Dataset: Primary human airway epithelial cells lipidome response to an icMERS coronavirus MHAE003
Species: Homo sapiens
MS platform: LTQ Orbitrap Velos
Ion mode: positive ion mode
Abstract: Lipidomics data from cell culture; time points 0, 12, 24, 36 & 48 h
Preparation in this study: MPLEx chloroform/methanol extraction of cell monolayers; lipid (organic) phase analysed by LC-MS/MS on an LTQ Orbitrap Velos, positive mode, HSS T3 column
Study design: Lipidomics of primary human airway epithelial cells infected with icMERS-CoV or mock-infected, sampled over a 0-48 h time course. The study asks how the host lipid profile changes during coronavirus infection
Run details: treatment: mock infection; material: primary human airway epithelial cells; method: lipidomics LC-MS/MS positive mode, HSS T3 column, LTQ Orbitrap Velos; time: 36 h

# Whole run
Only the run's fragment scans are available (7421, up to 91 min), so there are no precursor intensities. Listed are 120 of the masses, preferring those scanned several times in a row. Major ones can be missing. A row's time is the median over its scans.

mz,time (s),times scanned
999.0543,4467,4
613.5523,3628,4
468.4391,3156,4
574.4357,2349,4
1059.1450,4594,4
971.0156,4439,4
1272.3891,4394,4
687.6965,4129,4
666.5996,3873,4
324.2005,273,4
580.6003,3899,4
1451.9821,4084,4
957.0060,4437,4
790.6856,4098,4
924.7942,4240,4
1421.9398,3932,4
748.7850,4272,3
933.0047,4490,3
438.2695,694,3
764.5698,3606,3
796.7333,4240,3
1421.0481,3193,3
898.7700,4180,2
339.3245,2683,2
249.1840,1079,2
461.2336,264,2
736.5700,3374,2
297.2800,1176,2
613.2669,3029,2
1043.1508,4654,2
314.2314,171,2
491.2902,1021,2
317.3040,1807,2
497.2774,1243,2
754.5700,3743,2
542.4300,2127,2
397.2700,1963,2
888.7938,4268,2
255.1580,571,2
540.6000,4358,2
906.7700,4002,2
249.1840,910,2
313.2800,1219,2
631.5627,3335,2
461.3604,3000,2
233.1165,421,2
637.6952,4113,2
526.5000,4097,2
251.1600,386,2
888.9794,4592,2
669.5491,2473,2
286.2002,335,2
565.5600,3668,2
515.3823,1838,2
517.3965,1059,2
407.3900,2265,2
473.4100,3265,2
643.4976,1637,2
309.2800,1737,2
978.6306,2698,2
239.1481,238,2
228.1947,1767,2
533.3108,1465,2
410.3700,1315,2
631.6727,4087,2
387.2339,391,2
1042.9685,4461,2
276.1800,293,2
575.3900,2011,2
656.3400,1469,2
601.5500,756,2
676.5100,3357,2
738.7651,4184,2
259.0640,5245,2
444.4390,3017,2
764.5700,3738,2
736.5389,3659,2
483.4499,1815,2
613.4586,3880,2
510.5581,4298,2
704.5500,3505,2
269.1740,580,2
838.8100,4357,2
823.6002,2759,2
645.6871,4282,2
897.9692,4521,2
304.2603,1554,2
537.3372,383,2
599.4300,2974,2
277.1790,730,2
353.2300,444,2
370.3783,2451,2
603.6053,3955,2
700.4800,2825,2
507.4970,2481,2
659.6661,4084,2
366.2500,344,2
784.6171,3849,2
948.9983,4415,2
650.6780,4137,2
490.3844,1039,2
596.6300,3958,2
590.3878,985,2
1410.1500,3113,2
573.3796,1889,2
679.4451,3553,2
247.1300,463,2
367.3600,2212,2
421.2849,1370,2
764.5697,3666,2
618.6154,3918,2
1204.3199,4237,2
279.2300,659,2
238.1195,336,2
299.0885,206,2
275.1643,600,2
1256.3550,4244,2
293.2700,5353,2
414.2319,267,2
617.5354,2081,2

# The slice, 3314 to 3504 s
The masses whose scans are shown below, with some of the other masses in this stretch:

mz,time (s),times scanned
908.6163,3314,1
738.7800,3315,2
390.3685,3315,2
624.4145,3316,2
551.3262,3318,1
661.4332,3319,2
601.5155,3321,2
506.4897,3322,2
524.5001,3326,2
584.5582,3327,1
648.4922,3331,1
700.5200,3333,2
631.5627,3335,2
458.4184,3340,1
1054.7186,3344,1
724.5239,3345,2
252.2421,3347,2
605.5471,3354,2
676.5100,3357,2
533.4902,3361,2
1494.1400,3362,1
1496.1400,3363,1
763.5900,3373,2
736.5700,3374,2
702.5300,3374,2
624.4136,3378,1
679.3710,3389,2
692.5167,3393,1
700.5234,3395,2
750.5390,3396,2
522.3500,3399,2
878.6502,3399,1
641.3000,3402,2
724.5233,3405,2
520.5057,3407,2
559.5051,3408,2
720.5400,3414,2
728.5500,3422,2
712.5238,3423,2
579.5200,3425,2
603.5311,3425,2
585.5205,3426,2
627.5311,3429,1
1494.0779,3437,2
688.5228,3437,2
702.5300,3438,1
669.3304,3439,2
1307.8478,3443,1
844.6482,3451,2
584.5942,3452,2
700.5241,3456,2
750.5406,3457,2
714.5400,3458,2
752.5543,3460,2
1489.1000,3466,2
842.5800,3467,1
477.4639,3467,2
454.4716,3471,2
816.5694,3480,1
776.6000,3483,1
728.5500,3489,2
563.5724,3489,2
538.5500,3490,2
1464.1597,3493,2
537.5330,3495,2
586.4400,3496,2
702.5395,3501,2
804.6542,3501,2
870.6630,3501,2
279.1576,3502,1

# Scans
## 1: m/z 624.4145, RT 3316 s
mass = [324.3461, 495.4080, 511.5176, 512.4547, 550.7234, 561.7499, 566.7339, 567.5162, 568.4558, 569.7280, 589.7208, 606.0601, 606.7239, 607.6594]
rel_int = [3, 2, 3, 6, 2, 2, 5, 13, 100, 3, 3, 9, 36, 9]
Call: Best ion formula, uncertain: C38H59NO4P+. This ion alone may not settle the call. Much of the strong signal is not assigned to this ion.

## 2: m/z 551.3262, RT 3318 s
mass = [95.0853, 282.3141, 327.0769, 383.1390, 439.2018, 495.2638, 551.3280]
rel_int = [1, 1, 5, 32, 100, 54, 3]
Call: Assigned product ions: 495.2638 C30H40O4P+, 439.2018 C26H32O4P+, 383.1390 C22H24O4P+. [M+H]+ of C34H47O4P; a weak lead is bis(2,4-ditert-butylphenyl) phenyl phosphate, CC(C)(C)c1ccc(OP(=O)(Oc2ccccc2)Oc2ccc(C(C)(C)C)cc2C(C)(C)C)c(C(C)(C)C)c1 or something close to it. Likely class: Organic phosphoric acids and derivatives.
Possible structures for C34H47O4P [M+H]+ (probability): bis(2,4-ditert-butylphenyl) phenyl phosphate, CC(C)(C)c1ccc(OP(=O)(Oc2ccccc2)Oc2ccc(C(C)(C)C)cc2C(C)(C)C)c(C(C)(C)C)c1: 0.34; none of these: 0.66

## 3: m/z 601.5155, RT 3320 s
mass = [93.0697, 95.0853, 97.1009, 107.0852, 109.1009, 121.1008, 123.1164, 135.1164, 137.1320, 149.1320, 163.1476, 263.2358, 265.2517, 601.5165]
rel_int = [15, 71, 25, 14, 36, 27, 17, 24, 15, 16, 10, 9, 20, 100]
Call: Assigned product ions: 121.1008 C9H13+, 109.1009 C8H13+, 97.1009 C7H13+, 95.0853 C7H11+. Likely formula C39H70O5 ([M+H-H2O]+, ion C39H69O4+).

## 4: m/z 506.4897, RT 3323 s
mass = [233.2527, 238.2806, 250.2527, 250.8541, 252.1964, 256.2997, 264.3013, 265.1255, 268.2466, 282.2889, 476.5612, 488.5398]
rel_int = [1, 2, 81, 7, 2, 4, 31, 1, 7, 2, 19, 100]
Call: Ion formula C33H64NO2+; adduct and structure open. A better scan would help confirm this. Much of the strong signal is not assigned to this ion.

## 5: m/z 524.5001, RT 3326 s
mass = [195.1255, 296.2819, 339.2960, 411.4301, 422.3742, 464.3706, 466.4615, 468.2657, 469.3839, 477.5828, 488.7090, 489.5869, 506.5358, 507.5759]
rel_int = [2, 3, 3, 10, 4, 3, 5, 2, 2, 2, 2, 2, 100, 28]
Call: Best ion formula, uncertain: C33H66NO3+. A better scan would help confirm this.

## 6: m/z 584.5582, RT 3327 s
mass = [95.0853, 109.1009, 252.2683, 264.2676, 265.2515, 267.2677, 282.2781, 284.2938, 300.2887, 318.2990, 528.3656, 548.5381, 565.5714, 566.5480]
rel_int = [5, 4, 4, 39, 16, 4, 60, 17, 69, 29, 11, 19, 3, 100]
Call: Losses: H2O (water) to 566.5480. Level 3: C36H73NO4 | [M+H]+ | Cer 36:0;O3 or isomer. Compound class: ceramide.

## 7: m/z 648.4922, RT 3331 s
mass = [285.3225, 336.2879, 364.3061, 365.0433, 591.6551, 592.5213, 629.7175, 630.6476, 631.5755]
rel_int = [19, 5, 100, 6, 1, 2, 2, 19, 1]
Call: Best ion formula, uncertain: C35H71NO7P+. A better scan would help confirm this.

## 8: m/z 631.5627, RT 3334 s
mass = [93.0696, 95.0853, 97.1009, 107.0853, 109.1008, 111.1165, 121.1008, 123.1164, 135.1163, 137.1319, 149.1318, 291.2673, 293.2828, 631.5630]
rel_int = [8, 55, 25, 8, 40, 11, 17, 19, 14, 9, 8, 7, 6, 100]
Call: Fragment formulas: 109.1008 C8H13+, 95.0853 C7H11+. Best ion formula, uncertain: C41H75O4+.

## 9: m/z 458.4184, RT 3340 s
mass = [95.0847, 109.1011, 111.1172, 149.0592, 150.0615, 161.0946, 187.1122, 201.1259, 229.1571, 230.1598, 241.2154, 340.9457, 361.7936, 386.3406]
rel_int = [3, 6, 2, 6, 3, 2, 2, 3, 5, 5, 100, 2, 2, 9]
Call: Fragment formulas: 241.2154 C15H29O2+, 109.1011 C8H13+. Likely formula C27H52O4 ([M+NH4]+, ion C27H56NO4+). Likely class: Fatty Acyls.

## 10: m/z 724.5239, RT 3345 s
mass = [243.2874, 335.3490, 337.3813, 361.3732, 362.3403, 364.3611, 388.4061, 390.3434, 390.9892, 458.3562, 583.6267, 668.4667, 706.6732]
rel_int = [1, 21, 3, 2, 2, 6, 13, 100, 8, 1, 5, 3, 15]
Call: Ion formula C41H75NO7P+; adduct and structure open. A better scan would help confirm this.

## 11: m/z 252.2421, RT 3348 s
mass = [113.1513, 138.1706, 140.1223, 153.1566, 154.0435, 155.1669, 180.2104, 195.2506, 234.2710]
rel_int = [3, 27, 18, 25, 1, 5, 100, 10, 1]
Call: Ion formula C15H30N3+; adduct and structure open. A better scan would help confirm this. Much of the strong signal is not assigned to this ion.

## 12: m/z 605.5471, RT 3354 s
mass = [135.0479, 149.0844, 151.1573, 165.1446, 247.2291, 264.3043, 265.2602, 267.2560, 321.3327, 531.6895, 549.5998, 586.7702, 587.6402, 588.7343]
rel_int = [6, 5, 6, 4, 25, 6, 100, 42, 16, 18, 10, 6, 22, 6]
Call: Ion formula C39H73O4+; adduct and structure open. A better scan would help confirm this.

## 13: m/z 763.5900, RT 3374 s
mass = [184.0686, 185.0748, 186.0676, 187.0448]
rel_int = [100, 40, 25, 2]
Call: Best ion formula, uncertain: C41H84N2O8P+.

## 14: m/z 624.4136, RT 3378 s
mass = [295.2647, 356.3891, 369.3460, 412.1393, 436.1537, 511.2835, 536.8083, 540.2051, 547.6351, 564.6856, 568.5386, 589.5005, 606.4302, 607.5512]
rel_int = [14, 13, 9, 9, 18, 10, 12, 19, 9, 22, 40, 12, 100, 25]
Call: Best ion formula, uncertain: C38H59NO4P+. This ion alone may not settle the call.

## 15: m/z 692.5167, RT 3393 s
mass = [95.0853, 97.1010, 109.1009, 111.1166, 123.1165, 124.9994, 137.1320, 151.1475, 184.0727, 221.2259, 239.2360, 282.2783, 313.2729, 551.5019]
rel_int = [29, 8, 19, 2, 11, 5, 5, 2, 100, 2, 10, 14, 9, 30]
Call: Fragments: 551.5019 C35H67O4+, 184.0727 C5H15NO4P+, 109.1009 C8H13+, 95.0853 C7H11+. Ion formula C37H75NO8P+; adduct and structure open. Likely class: Glycerophospholipids.

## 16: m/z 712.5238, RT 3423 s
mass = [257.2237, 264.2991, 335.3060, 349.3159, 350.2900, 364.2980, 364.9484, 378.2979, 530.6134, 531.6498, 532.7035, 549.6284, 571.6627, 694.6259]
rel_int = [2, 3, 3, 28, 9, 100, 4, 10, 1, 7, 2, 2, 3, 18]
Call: Ion formula C40H75NO7P+; adduct and structure open. Likely class: Glycerophospholipids. A better scan would help confirm this.

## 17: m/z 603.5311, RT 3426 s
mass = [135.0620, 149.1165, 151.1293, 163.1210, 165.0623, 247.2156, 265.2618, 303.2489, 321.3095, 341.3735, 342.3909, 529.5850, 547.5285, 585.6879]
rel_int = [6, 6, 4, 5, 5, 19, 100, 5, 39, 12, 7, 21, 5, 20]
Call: Ion formula C39H71O4+; adduct and structure open. A better scan would help confirm this. Much of the strong signal is not assigned to this ion.

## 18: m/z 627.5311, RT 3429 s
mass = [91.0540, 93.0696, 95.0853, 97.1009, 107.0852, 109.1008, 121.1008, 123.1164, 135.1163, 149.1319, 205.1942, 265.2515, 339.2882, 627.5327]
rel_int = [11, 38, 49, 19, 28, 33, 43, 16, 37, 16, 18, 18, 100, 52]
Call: Peaks explained: 339.2882 C21H39O3+, 121.1008 C9H13+, 95.0853 C7H11+. Likely formula C41H72O5 ([M+H-H2O]+, ion C41H71O4+). Likely class: Glycerolipids.

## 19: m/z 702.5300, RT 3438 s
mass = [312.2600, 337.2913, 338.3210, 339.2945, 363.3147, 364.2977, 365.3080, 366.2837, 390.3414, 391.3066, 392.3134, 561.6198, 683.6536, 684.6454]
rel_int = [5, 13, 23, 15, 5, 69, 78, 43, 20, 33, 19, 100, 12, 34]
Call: Best ion formula, uncertain: C39H75NO7P+. What was isolated is the M+2 isotope of that ion.

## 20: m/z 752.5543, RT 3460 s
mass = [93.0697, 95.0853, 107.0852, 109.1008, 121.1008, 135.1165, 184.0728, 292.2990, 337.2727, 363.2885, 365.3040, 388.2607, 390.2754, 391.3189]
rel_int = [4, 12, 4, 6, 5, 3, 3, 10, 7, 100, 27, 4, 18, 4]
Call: Fragments: 365.3040 C23H41O3+, 363.2885 C23H39O3+, 337.2727 C21H37O3+, 292.2990 C20H38N+, 109.1008 C8H13+, 95.0853 C7H11+. Ion formula C43H79NO7P+; adduct and structure open. Likely class: Glycerophospholipids.

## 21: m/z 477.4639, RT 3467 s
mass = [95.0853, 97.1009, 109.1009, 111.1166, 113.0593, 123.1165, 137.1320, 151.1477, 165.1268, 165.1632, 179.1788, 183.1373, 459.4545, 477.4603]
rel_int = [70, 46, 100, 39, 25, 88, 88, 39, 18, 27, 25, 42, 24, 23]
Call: Peaks explained: 183.1373 C11H19O2+, 137.1320 C10H17+, 123.1165 C9H15+, 109.1009 C8H13+, 97.1009 C7H13+, 95.0853 C7H11+. Ion formula C32H61O2+; adduct and structure open.

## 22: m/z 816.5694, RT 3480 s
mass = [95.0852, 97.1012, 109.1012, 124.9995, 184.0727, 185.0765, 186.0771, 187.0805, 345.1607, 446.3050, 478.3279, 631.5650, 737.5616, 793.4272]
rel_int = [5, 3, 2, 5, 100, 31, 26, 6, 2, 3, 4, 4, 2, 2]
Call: Assigned ions: 184.0727 C5H15NO4P+, 124.9995 C2H6O4P+. [M+H]+ of PS 38:2, C44H82NO10P.

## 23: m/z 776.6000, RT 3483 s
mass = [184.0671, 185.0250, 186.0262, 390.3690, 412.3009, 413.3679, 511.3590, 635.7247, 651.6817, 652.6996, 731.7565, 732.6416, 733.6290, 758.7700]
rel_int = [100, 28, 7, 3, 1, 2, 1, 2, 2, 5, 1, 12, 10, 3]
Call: Best ion formula, uncertain: C46H82NO8+. Much of the strong signal is not assigned to this ion.

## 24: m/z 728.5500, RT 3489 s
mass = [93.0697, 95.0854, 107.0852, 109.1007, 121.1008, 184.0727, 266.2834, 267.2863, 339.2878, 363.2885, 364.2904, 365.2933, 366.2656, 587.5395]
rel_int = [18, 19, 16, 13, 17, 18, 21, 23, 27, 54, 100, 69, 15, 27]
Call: Fragments with one fitting formula: 121.1008 C9H13+, 109.1007 C8H13+, 107.0852 C8H11+, 95.0854 C7H11+, 93.0697 C7H9+.

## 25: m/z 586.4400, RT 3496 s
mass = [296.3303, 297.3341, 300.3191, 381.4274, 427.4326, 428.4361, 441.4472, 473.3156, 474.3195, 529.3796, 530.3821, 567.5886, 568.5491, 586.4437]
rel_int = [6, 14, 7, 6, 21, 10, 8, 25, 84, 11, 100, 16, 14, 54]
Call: Tentative formulas, best first: C36H60NO5+, score 0.10.

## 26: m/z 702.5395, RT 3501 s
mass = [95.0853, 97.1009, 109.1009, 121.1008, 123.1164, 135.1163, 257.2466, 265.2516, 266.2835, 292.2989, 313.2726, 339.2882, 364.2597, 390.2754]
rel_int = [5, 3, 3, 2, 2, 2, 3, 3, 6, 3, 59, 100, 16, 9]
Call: Fragment formulas: 364.2597 C18H39NO4P+, 339.2882 C21H39O3+, 313.2726 C19H37O3+. Ion formula C39H77NO7P+; adduct and structure open. Likely class: Glycerophospholipids.

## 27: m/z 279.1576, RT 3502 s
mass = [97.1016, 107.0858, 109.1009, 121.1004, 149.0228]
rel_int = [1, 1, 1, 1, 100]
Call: Likely formula C16H22O4 ([M+H]+, ion C16H23O4+). Likely class: Benzene and substituted derivatives.

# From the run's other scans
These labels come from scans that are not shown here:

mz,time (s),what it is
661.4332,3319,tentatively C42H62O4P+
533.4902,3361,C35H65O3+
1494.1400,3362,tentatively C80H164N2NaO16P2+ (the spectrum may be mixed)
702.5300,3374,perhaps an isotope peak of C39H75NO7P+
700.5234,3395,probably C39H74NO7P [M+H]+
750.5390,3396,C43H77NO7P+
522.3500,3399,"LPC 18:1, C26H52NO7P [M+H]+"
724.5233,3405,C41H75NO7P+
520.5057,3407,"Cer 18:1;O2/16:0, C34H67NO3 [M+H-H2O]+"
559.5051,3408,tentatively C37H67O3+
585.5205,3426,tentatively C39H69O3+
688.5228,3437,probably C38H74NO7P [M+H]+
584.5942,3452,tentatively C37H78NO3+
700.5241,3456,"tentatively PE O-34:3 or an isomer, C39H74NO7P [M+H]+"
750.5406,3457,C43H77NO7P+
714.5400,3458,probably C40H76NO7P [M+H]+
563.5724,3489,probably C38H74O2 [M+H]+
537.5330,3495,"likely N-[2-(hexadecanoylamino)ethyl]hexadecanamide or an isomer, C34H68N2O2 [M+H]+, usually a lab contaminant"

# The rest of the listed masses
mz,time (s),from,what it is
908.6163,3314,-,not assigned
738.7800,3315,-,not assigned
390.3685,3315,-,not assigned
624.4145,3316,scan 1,tentatively C38H59NO4P+ (the spectrum may be mixed)
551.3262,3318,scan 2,"tentatively bis(2,4-ditert-butylphenyl) phenyl phosphate or an isomer, C34H47O4P [M+H]+, usually a lab contaminant"
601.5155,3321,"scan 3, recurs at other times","probably C39H70O5 [M+H-H2O]+ (perhaps background, or a peak's tail)"
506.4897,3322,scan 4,probably C33H64NO2+ (the spectrum may be mixed)
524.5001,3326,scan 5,tentatively C33H66NO3+
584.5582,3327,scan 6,"tentatively Cer 36:0;O3 or an isomer, C36H73NO4 [M+H]+"
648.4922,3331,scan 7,tentatively C35H71NO7P+
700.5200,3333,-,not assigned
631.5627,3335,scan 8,tentatively C41H75O4+
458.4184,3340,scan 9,probably C27H52O4 [M+NH4]+
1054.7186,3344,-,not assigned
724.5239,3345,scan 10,probably C41H75NO7P+
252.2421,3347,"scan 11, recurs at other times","probably C15H30N3+ (the spectrum may be mixed) (perhaps background, or a peak's tail)"
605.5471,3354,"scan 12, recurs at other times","probably C39H73O4+ (perhaps background, or a peak's tail)"
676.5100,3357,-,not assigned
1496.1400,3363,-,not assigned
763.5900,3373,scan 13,tentatively C41H84N2O8P+
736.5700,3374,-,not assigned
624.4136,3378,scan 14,tentatively C38H59NO4P+
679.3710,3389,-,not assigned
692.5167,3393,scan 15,C37H75NO8P+
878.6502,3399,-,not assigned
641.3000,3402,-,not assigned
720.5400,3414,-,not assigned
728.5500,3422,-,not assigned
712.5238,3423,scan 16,probably C40H75NO7P+
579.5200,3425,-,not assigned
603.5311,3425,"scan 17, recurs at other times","probably C39H71O4+ (the spectrum may be mixed) (perhaps background, or a peak's tail)"
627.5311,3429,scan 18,probably C41H72O5 [M+H-H2O]+
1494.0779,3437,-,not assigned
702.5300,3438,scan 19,perhaps an isotope peak of C39H75NO7P+
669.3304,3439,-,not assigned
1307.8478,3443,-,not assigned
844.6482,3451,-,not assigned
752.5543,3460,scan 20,C43H79NO7P+
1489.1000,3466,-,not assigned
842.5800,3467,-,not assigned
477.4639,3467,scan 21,C32H61O2+
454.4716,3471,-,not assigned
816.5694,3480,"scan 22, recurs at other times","PS 38:2, C44H82NO10P [M+H]+ (perhaps background, or a peak's tail)"
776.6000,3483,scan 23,tentatively C46H82NO8+ (the spectrum may be mixed)
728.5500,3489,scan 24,not assigned
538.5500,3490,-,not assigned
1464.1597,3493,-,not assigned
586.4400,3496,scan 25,not assigned
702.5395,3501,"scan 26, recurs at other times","C39H77NO7P+ (perhaps background, or a peak's tail)"
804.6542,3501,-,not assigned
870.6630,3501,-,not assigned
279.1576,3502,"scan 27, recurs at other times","probably C16H22O4 [M+H]+ (perhaps background, or a peak's tail)"